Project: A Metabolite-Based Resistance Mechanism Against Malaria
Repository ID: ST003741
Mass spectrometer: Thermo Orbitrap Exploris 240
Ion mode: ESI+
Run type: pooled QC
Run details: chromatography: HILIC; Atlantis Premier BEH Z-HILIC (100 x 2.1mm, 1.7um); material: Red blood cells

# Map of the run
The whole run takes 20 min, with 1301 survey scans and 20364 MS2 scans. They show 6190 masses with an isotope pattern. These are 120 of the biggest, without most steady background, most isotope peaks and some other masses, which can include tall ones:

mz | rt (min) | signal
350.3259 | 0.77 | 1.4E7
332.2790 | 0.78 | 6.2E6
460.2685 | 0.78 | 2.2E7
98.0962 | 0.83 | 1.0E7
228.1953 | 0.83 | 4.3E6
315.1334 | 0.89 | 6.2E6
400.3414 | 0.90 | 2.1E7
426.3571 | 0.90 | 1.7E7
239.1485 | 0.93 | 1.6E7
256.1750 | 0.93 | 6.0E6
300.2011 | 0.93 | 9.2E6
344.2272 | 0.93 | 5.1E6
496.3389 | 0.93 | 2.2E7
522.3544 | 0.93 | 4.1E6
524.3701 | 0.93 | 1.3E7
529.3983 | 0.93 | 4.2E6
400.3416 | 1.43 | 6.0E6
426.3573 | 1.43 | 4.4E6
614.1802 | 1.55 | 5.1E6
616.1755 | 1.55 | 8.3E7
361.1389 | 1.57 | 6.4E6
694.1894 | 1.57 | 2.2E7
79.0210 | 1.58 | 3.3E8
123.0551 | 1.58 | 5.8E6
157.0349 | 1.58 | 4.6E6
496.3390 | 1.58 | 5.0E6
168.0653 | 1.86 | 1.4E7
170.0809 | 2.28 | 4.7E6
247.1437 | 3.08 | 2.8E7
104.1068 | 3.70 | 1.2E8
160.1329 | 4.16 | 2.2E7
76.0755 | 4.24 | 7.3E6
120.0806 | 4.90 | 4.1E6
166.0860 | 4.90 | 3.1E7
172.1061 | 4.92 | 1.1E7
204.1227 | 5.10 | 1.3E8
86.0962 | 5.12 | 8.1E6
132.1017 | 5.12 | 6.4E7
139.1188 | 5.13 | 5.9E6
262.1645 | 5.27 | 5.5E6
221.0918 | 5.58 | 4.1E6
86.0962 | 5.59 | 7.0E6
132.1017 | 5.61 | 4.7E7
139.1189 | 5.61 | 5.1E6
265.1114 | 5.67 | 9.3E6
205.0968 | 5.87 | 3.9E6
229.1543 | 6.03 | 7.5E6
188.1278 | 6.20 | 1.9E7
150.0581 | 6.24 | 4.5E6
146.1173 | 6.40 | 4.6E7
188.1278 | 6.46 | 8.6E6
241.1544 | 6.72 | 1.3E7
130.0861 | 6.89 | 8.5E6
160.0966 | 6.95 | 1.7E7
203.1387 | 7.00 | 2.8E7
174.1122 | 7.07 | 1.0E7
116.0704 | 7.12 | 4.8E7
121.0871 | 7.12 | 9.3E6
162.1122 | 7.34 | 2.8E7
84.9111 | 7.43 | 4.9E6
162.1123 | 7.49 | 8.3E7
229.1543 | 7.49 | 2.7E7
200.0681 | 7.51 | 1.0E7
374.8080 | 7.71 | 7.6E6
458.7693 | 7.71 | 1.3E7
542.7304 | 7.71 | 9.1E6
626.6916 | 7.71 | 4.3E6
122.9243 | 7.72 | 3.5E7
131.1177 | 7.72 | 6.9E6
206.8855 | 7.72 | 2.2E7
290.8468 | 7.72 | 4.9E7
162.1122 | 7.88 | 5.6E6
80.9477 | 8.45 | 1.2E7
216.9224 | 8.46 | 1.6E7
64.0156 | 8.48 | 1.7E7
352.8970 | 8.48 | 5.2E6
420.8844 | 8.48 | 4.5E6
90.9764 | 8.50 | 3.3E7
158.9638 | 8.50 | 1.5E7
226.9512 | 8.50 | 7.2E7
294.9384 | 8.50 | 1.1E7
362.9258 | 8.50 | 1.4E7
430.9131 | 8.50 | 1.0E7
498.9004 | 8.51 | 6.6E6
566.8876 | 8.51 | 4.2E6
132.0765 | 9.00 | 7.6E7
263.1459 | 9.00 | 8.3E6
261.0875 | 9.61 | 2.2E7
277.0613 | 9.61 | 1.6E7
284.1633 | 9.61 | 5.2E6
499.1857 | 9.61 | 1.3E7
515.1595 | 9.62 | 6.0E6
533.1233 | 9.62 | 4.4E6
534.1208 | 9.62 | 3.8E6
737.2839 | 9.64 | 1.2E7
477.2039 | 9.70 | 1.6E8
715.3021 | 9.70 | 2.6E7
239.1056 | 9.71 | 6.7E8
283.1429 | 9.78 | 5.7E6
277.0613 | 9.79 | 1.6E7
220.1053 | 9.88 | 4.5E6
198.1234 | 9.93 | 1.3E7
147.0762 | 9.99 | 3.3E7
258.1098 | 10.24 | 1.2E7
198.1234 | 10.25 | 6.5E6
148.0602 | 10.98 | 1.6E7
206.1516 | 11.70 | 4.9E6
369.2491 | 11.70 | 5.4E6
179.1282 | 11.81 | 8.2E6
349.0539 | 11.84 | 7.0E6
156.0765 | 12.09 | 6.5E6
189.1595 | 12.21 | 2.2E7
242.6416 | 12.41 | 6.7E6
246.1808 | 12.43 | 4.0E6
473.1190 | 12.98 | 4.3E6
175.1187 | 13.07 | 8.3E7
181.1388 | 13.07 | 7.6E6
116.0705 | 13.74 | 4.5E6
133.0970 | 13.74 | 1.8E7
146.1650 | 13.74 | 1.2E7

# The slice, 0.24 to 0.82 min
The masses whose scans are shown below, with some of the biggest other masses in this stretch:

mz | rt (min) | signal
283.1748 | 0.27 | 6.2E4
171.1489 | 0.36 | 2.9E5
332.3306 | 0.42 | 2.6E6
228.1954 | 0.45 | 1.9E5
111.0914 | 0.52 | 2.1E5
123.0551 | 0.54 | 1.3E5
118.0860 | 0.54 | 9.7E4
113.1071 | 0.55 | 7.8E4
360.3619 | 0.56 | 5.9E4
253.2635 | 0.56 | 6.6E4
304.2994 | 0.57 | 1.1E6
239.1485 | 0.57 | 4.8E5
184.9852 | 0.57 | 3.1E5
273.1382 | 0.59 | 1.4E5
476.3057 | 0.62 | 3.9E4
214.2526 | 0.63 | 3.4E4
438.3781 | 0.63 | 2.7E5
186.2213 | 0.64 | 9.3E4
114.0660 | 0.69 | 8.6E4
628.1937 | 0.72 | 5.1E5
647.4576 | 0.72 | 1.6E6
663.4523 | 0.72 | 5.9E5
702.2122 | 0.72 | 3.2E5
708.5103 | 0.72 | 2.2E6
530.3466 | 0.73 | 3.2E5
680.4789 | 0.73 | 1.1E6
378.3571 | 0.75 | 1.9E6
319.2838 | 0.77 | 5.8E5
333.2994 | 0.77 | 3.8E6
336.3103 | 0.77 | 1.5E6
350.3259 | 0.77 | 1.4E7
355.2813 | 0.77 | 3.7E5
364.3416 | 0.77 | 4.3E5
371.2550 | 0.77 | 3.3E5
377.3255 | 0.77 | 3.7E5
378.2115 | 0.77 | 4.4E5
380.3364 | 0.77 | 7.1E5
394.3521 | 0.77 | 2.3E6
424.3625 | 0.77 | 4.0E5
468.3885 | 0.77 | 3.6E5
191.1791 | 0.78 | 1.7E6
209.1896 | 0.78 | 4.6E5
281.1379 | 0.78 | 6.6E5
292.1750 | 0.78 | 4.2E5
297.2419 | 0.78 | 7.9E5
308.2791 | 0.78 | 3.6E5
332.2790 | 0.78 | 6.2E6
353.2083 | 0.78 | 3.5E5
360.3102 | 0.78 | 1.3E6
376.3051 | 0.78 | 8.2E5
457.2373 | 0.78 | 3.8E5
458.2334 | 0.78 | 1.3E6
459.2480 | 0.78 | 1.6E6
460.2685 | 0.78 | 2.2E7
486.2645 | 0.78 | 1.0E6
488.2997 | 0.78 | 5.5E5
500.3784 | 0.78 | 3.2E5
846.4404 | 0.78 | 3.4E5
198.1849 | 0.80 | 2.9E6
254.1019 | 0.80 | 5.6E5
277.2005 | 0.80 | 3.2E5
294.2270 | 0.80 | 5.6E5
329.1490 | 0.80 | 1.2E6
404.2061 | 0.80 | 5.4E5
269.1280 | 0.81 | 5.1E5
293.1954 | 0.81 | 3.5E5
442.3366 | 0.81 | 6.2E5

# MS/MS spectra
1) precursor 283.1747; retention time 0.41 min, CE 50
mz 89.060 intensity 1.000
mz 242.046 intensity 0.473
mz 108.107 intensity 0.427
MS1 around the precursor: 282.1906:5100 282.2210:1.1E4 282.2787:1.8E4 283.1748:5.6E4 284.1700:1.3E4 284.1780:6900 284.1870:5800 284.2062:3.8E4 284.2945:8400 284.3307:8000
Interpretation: Ion formula C12H27O7+; adduct and structure open.
Peak formulas, by exact mass:
m/z 89.060 C4H9O2+

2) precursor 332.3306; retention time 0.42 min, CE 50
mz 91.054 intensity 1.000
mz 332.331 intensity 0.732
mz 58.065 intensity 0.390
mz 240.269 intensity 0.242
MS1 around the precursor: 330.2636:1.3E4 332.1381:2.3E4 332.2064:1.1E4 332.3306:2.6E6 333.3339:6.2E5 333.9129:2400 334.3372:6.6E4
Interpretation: [M]+ of C23H42N: Benzyl-dimethyl-tetradecylammonium, CCCCCCCCCCCCCC[N+](C)(C)Cc1ccccc1, or an isomer much like it. Class: Benzene and substituted derivatives.
Peak formulas, by exact mass:
m/z 332.331 C23H42N+ precursor
m/z 240.269 C16H34N+
m/z 91.054 C7H7+
m/z 58.065 C3H8N+

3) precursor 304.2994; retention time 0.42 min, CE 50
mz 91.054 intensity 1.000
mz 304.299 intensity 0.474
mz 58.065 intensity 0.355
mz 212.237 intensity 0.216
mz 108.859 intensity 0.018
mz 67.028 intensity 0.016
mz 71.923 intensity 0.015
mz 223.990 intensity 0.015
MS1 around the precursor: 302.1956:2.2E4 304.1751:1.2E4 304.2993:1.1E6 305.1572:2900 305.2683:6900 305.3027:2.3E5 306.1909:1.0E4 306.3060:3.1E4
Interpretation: Ion formula C21H38N+; adduct and structure open. Class: Benzene and substituted derivatives.
Peak formulas, by exact mass:
m/z 304.299 C21H38N+ precursor
m/z 212.237 C14H30N+
m/z 91.054 C7H7+
m/z 58.065 C3H8N+

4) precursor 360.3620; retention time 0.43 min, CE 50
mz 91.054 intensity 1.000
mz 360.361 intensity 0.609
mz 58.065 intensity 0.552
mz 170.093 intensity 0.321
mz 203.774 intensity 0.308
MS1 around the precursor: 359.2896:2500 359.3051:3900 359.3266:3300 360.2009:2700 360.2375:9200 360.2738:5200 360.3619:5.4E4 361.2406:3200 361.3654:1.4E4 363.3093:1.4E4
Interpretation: Ion formula C25H46N+; adduct and structure open. Class: Benzene and substituted derivatives.
Peak formulas, by exact mass:
m/z 360.361 C25H46N+ precursor
m/z 91.054 C7H7+
m/z 58.065 C3H8N+

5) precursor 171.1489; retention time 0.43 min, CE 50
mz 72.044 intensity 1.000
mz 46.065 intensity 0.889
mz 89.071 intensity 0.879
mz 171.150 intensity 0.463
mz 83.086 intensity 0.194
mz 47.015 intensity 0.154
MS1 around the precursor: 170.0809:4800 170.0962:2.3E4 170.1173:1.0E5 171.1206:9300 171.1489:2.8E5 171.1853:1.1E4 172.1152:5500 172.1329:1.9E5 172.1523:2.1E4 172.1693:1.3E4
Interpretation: Best structure, with high confidence: 3-Cyclohexyl-1,1-dimethylurea, CN(C)C(=O)NC1CCCCC1 (C9H18N2O, [M+H]+). Class: Organic carbonic acids and derivatives.
Ranked candidates for C9H18N2O [M+H]+:
3-Cyclohexyl-1,1-dimethylurea, CN(C)C(=O)NC1CCCCC1, p=0.91
none of these, p=0.09
Peak formulas, by exact mass:
m/z 171.150 C9H19N2O+ precursor
m/z 89.071 C3H9N2O+
m/z 83.086 C6H11+ from *C1CCCCC1
m/z 72.044 C3H6NO+
m/z 46.065 C2H8N+

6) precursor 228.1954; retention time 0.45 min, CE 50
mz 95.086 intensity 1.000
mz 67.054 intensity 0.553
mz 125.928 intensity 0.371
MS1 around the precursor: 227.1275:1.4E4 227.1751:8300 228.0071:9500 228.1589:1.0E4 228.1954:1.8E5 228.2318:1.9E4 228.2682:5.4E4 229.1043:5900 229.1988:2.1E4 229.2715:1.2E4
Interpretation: Ion formula C13H26NO2+; adduct and structure open.
Peak formulas, by exact mass:
m/z 95.086 C7H11+
m/z 67.054 C5H7+

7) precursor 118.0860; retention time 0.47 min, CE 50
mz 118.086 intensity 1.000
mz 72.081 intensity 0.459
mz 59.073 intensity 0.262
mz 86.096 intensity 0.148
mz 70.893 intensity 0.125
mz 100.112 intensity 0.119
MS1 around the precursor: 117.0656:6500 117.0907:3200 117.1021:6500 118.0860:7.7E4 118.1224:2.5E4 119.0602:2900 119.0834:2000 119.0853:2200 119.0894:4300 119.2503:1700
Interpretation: Ion formula C5H12NO2+; adduct and structure open. Class: Carboxylic acids and derivatives.
Peak formulas, by exact mass:
m/z 118.086 C5H12NO2+ precursor
m/z 72.081 C4H10N+

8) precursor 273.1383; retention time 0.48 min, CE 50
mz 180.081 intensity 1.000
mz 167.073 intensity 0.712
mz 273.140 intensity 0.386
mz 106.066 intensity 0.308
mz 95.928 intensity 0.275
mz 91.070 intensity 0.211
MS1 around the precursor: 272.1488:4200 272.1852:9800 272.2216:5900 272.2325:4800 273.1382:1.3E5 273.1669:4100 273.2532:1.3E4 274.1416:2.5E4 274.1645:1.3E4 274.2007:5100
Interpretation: Ion formula C19H17N2+; adduct and structure open.
Ranked candidates for C19H16N2 [M+H]+:
9-(2-pyridin-2-ylethyl)carbazole, c1ccc(CCn2c3ccccc3c3ccccc32)nc1, p=0.37
N,N'-diphenylbenzenecarboximidamide, c1ccc(N=C(Nc2ccccc2)c2ccccc2)cc1, p=0.03
none of these, p=0.60
Peak formulas, by exact mass:
m/z 273.140 C19H17N2+ precursor
m/z 180.081 C13H10N+
m/z 167.073 C12H9N+•
m/z 106.066 C7H8N+

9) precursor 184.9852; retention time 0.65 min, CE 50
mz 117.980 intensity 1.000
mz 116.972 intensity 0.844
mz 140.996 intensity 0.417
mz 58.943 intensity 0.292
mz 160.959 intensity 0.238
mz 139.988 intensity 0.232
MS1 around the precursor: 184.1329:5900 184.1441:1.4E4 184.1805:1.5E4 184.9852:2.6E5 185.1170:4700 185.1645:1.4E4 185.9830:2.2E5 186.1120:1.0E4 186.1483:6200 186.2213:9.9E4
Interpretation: Reads as inorganic or metal-containing ion.

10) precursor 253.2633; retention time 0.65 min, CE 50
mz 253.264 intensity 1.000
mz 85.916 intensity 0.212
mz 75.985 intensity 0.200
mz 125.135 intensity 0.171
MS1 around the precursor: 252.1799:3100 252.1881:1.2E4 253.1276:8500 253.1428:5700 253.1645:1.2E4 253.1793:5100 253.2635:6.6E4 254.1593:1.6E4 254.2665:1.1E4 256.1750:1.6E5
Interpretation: Best ion formula, uncertain: C16H33N2+. A better scan would help confirm this.

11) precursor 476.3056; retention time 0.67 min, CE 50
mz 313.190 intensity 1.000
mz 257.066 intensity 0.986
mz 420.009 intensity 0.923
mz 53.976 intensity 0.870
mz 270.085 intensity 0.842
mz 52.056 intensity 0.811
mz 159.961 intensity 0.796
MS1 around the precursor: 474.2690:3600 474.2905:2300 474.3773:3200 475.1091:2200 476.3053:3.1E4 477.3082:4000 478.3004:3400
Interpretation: Best ion formula, uncertain: C20H46NO11+. A better scan would help confirm this. Some main peaks are unassigned, so the spectrum may be mixed.

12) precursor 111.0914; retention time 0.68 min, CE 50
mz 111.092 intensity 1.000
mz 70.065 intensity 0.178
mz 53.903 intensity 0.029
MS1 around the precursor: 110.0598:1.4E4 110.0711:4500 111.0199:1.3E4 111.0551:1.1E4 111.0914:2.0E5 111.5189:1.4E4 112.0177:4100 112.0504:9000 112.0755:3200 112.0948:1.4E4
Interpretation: Ion formula C6H11N2+; adduct and structure open. A better scan would help confirm this.
Peak formulas, by exact mass:
m/z 111.092 C6H11N2+ precursor
m/z 70.065 C4H8N+

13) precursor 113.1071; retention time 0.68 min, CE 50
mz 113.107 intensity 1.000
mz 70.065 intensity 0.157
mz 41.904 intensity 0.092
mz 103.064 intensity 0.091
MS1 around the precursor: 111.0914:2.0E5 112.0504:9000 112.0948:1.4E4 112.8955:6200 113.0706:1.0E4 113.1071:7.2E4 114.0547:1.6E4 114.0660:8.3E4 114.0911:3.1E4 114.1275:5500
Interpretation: Ion formula C6H13N2+; adduct and structure open.

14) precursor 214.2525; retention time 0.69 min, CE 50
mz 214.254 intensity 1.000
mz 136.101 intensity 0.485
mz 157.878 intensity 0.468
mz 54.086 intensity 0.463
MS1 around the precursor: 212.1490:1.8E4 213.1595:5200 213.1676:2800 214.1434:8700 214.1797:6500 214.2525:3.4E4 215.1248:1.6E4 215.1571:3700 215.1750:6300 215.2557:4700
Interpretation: Best ion formula, uncertain: C14H32N+. Some main peaks are unassigned, so the spectrum may be mixed.

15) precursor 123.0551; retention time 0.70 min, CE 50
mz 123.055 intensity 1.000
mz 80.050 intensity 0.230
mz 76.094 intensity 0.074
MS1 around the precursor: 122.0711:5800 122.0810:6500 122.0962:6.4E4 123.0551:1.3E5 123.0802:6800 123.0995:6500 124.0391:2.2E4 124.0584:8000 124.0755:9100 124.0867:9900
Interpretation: C6H7N2O+; most likely C6H6N2O as [M+H]+. No structure assigned. A better scan would help confirm this.
Ranked candidates for C6H6N2O [M+H]+:
Nicotinamide, NC(=O)c1cccnc1, p=0.39
Isonicotinamide, NC(=O)c1ccncc1, p=0.11
4H-pyrrolo[1,2-e][1,2,5]oxadiazine, C1=NOc2cccn2C1, p=0.07
none of these, p=0.43
Peak formulas, by exact mass:
m/z 123.055 C6H7N2O+ precursor
m/z 80.050 C5H6N+

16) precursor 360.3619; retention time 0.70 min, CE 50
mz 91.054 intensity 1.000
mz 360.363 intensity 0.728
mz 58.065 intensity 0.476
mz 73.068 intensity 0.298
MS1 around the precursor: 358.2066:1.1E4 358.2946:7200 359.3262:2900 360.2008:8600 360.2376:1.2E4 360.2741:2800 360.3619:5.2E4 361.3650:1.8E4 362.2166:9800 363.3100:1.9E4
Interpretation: Likely Cetalkonium, CCCCCCCCCCCCCCCC[N+](C)(C)Cc1ccccc1 or a close isomer (C25H46N, [M]+). Class: Benzene and substituted derivatives.
Peak formulas, by exact mass:
m/z 360.363 C25H46N+ precursor
m/z 91.054 C7H7+
m/z 58.065 C3H8N+

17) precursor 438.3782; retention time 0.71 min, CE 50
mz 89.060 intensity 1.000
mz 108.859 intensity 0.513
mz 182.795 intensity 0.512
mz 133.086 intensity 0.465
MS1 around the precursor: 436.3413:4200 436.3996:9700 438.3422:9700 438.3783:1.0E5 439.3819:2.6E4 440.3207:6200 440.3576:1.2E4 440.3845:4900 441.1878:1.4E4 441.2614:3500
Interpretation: C23H52NO6+; most likely C23H48O6 as [M+NH4]+. No structure assigned. Class: Organooxygen compounds. A better scan would help confirm this.

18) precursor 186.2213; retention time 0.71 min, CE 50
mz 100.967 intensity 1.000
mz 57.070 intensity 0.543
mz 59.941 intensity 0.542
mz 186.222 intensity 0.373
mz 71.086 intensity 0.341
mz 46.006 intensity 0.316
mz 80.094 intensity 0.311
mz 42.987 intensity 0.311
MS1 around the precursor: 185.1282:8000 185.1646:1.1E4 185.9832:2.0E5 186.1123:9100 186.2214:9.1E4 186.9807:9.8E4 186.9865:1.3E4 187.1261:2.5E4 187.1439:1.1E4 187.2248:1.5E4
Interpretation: Best ion formula, uncertain: C12H28N+. Some main peaks are unassigned, so the spectrum may be mixed. The spectrum may be mixed.

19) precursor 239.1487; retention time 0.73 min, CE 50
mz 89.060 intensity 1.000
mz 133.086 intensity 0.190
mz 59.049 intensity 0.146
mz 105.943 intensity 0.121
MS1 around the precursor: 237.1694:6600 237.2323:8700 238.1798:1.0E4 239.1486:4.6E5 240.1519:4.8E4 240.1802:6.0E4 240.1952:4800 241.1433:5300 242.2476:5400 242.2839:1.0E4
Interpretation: Tentatively pentaethylene glycol, OCCOCCOCCOCCOCCO (C10H22O6, [M+H]+).
Ranked candidates for C10H22O6 [M+H]+:
pentaethylene glycol, OCCOCCOCCOCCOCCO, p=0.52
none of these, p=0.48
Peak formulas, by exact mass:
m/z 133.086 C6H13O3+
m/z 89.060 C4H9O2+
m/z 59.049 C3H7O+

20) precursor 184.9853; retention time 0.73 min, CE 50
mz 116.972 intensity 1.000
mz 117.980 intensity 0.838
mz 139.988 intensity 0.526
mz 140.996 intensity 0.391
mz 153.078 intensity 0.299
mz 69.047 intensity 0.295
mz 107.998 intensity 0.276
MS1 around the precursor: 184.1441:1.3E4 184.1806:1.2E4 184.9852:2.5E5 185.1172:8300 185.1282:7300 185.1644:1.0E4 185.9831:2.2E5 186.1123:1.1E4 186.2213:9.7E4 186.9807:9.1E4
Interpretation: Reads as inorganic or metal-containing ion.

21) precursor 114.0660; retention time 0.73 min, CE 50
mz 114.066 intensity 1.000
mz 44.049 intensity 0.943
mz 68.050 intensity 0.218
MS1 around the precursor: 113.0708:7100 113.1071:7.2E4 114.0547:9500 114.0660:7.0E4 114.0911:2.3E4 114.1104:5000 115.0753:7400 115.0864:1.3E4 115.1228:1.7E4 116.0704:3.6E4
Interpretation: C4H8N3O+; most likely C4H7N3O as [M+H]+. No structure assigned.
Ranked candidates for C4H7N3O [M+H]+:
Creatinine, CN1CC(=O)NC1=N, p=0.40
none of these, p=0.60
Peak formulas, by exact mass:
m/z 114.066 C4H8N3O+ precursor
m/z 44.049 C2H6N+

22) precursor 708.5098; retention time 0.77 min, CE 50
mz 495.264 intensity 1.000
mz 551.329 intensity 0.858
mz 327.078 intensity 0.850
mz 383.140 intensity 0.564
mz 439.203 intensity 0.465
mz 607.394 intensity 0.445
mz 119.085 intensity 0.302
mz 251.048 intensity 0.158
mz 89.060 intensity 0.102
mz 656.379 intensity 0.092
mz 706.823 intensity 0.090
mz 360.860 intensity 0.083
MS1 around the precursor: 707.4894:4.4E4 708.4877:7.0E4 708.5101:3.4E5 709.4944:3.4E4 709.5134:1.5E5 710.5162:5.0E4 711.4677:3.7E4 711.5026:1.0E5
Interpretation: Unassigned.

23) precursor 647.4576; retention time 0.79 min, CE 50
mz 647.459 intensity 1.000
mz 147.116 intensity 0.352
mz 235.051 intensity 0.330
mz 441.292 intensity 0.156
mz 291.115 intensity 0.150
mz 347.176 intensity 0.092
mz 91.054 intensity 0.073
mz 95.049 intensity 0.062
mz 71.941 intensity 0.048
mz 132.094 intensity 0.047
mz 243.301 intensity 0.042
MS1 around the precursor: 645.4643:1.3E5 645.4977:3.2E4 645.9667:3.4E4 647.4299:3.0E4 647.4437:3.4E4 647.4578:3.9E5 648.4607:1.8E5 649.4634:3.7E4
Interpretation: Tentatively Irgafos 168, CC(C)(C)c1ccc(OP(Oc2ccc(C(C)(C)C)cc2C(C)(C)C)Oc2ccc(C(C)(C)C)cc2C(C)(C)C)c(C(C)(C)C)c1 (C42H63O3P, [M+H]+). Class: Benzene and substituted derivatives.
Ranked candidates for C42H63O3P [M+H]+:
Irgafos 168, CC(C)(C)c1ccc(OP(Oc2ccc(C(C)(C)C)cc2C(C)(C)C)Oc2ccc(C(C)(C)C)cc2C(C)(C)C)c(C(C)(C)C)c1, p=0.58
tris(3,5-ditert-butylphenyl) phosphite, CC(C)(C)c1cc(OP(Oc2cc(C(C)(C)C)cc(C(C)(C)C)c2)Oc2cc(C(C)(C)C)cc(C(C)(C)C)c2)cc(C(C)(C)C)c1, p=0.03
tris(2,5-ditert-butylphenyl) phosphite, CC(C)(C)c1ccc(C(C)(C)C)c(OP(Oc2cc(C(C)(C)C)ccc2C(C)(C)C)Oc2cc(C(C)(C)C)ccc2C(C)(C)C)c1, p=0.03
none of these, p=0.36
Peak formulas, by exact mass:
m/z 647.459 C42H64O3P+ precursor
m/z 347.176 C20H28O3P+
m/z 291.115 C16H20O3P+
m/z 235.051 C12H12O3P+
m/z 147.116 C11H15+
m/z 91.054 C7H7+

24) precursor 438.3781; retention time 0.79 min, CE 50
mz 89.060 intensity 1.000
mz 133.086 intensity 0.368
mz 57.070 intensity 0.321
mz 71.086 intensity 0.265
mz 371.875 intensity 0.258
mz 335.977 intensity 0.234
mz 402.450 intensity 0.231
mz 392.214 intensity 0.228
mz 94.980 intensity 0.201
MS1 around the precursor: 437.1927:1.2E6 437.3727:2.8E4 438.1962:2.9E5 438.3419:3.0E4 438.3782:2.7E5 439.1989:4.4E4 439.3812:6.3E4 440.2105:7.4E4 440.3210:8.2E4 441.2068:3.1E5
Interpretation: C23H52NO6+; most likely C23H48O6 as [M+NH4]+. No structure assigned. Class: Organooxygen compounds.
Ranked candidates for C23H48O6 [M+NH4]+:
2-[2-[2-[2-(2-tridecoxyethoxy)ethoxy]ethoxy]ethoxy]ethanol, CCCCCCCCCCCCCOCCOCCOCCOCCOCCO, p=0.28
none of these, p=0.72
Peak formulas, by exact mass:
m/z 71.086 C5H11+
m/z 57.070 C4H9+

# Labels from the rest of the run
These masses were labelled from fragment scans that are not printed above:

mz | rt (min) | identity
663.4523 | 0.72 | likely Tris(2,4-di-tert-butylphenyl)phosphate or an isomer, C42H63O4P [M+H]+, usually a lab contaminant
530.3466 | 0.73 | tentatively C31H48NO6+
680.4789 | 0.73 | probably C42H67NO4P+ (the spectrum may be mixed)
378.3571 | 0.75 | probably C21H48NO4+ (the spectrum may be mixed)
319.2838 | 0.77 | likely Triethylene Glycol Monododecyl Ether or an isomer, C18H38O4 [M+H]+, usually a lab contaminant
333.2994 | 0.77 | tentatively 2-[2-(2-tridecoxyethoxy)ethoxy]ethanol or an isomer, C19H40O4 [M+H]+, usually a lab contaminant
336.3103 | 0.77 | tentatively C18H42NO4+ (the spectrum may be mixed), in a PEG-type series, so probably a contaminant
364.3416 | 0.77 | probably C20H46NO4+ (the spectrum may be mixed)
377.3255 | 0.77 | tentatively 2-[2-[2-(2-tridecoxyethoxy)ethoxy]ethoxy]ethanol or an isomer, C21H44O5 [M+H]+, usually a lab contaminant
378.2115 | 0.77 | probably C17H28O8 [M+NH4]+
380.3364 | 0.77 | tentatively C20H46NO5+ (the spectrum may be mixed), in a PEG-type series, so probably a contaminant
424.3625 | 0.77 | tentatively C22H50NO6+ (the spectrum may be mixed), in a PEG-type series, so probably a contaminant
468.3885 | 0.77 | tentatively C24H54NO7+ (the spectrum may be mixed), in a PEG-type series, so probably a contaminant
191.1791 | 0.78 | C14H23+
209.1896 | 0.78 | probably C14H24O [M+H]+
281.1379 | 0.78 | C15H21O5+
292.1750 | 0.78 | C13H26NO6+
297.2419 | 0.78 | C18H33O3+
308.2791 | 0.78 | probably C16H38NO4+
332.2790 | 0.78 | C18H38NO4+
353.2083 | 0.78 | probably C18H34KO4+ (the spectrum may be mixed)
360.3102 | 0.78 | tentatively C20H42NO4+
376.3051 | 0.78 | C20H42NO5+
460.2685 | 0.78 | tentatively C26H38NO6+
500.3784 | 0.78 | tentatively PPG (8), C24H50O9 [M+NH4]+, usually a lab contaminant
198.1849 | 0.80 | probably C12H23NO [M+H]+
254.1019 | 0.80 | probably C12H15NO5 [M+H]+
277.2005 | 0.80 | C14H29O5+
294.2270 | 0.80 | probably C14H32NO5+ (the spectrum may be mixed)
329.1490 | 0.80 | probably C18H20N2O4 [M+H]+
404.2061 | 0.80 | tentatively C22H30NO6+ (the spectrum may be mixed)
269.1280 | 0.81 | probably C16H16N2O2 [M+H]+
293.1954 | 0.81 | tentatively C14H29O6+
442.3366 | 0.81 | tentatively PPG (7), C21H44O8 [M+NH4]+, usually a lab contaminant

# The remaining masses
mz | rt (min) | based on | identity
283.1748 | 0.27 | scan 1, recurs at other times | C12H27O7+ (perhaps background, or a peak's tail)
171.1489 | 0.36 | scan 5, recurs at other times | 3-Cyclohexyl-1,1-dimethylurea, C9H18N2O [M+H]+ (perhaps background, or a peak's tail)
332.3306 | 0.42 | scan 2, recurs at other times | Benzyl-dimethyl-tetradecylammonium or an isomer, C23H42N [M]+, usually a lab contaminant (perhaps background, or a peak's tail)
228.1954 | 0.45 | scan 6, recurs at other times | C13H26NO2+ (perhaps background, or a peak's tail)
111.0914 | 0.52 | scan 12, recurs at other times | probably C6H11N2+ (perhaps background, or a peak's tail)
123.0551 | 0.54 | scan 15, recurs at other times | probably C6H6N2O [M+H]+ (perhaps background, or a peak's tail)
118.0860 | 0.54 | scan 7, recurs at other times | C5H12NO2+ (perhaps background, or a peak's tail)
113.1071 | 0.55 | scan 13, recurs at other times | probably C6H13N2+ (perhaps background, or a peak's tail)
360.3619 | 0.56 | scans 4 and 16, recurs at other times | likely Cetalkonium or an isomer, C25H46N [M]+, usually a lab contaminant (perhaps background, or a peak's tail)
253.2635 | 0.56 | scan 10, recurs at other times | tentatively C16H33N2+ (perhaps background, or a peak's tail)
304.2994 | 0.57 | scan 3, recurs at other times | C21H38N+ (perhaps background, or a peak's tail)
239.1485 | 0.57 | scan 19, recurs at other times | tentatively pentaethylene glycol, C10H22O6 [M+H]+, usually a lab contaminant (perhaps background, or a peak's tail)
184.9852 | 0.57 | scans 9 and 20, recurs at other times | probably an inorganic or metal-containing ion (perhaps background, or a peak's tail)
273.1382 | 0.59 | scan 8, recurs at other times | C19H17N2+ (perhaps background, or a peak's tail)
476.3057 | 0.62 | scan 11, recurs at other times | tentatively C20H46NO11+ (the spectrum may be mixed) (perhaps background, or a peak's tail)
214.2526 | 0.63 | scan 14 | tentatively C14H32N+ (the spectrum may be mixed)
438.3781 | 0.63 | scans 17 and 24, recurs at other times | probably C23H48O6 [M+NH4]+ (perhaps background, or a peak's tail)
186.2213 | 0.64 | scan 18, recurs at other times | tentatively C12H28N+ (the spectrum may be mixed) (perhaps background, or a peak's tail)
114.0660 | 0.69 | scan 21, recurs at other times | probably C4H7N3O [M+H]+ (perhaps background, or a peak's tail)
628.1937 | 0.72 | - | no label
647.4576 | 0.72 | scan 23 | tentatively Irgafos 168, C42H63O3P [M+H]+, usually a lab contaminant
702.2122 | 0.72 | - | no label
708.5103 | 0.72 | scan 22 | no label
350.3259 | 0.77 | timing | probably [M+NH4]+ of the molecule that gives 333.2994 (tentatively 2-[2-(2-tridecoxyethoxy)ethoxy]ethanol or an isomer), usually a lab contaminant
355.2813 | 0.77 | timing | probably [M+Na]+ of the molecule that gives 333.2994 (tentatively 2-[2-(2-tridecoxyethoxy)ethoxy]ethanol or an isomer), usually a lab contaminant
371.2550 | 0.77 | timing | probably [M+K]+ of the molecule that gives 333.2994 (tentatively 2-[2-(2-tridecoxyethoxy)ethoxy]ethanol or an isomer), usually a lab contaminant
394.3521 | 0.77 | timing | probably [M+NH4]+ of the molecule that gives 377.3255 (C21H44O5), usually a lab contaminant
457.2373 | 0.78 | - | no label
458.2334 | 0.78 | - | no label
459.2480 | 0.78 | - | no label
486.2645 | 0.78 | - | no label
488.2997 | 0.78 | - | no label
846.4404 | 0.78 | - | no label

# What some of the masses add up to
- At 0.77 min, 4 masses probably come from one molecule, tentatively 2-[2-(2-tridecoxyethoxy)ethoxy]ethanol or an isomer (C19H40O4), usually a lab contaminant: 333.2994 [M+H]+, 355.2813 [M+Na]+, 350.3259 [M+NH4]+ and 371.2550 [M+K]+.
- At 0.77 min, 2 masses probably come from one molecule, tentatively 2-[2-[2-(2-tridecoxyethoxy)ethoxy]ethoxy]ethanol or an isomer (C21H44O5), usually a lab contaminant: 377.3255 [M+H]+ and 394.3521 [M+NH4]+.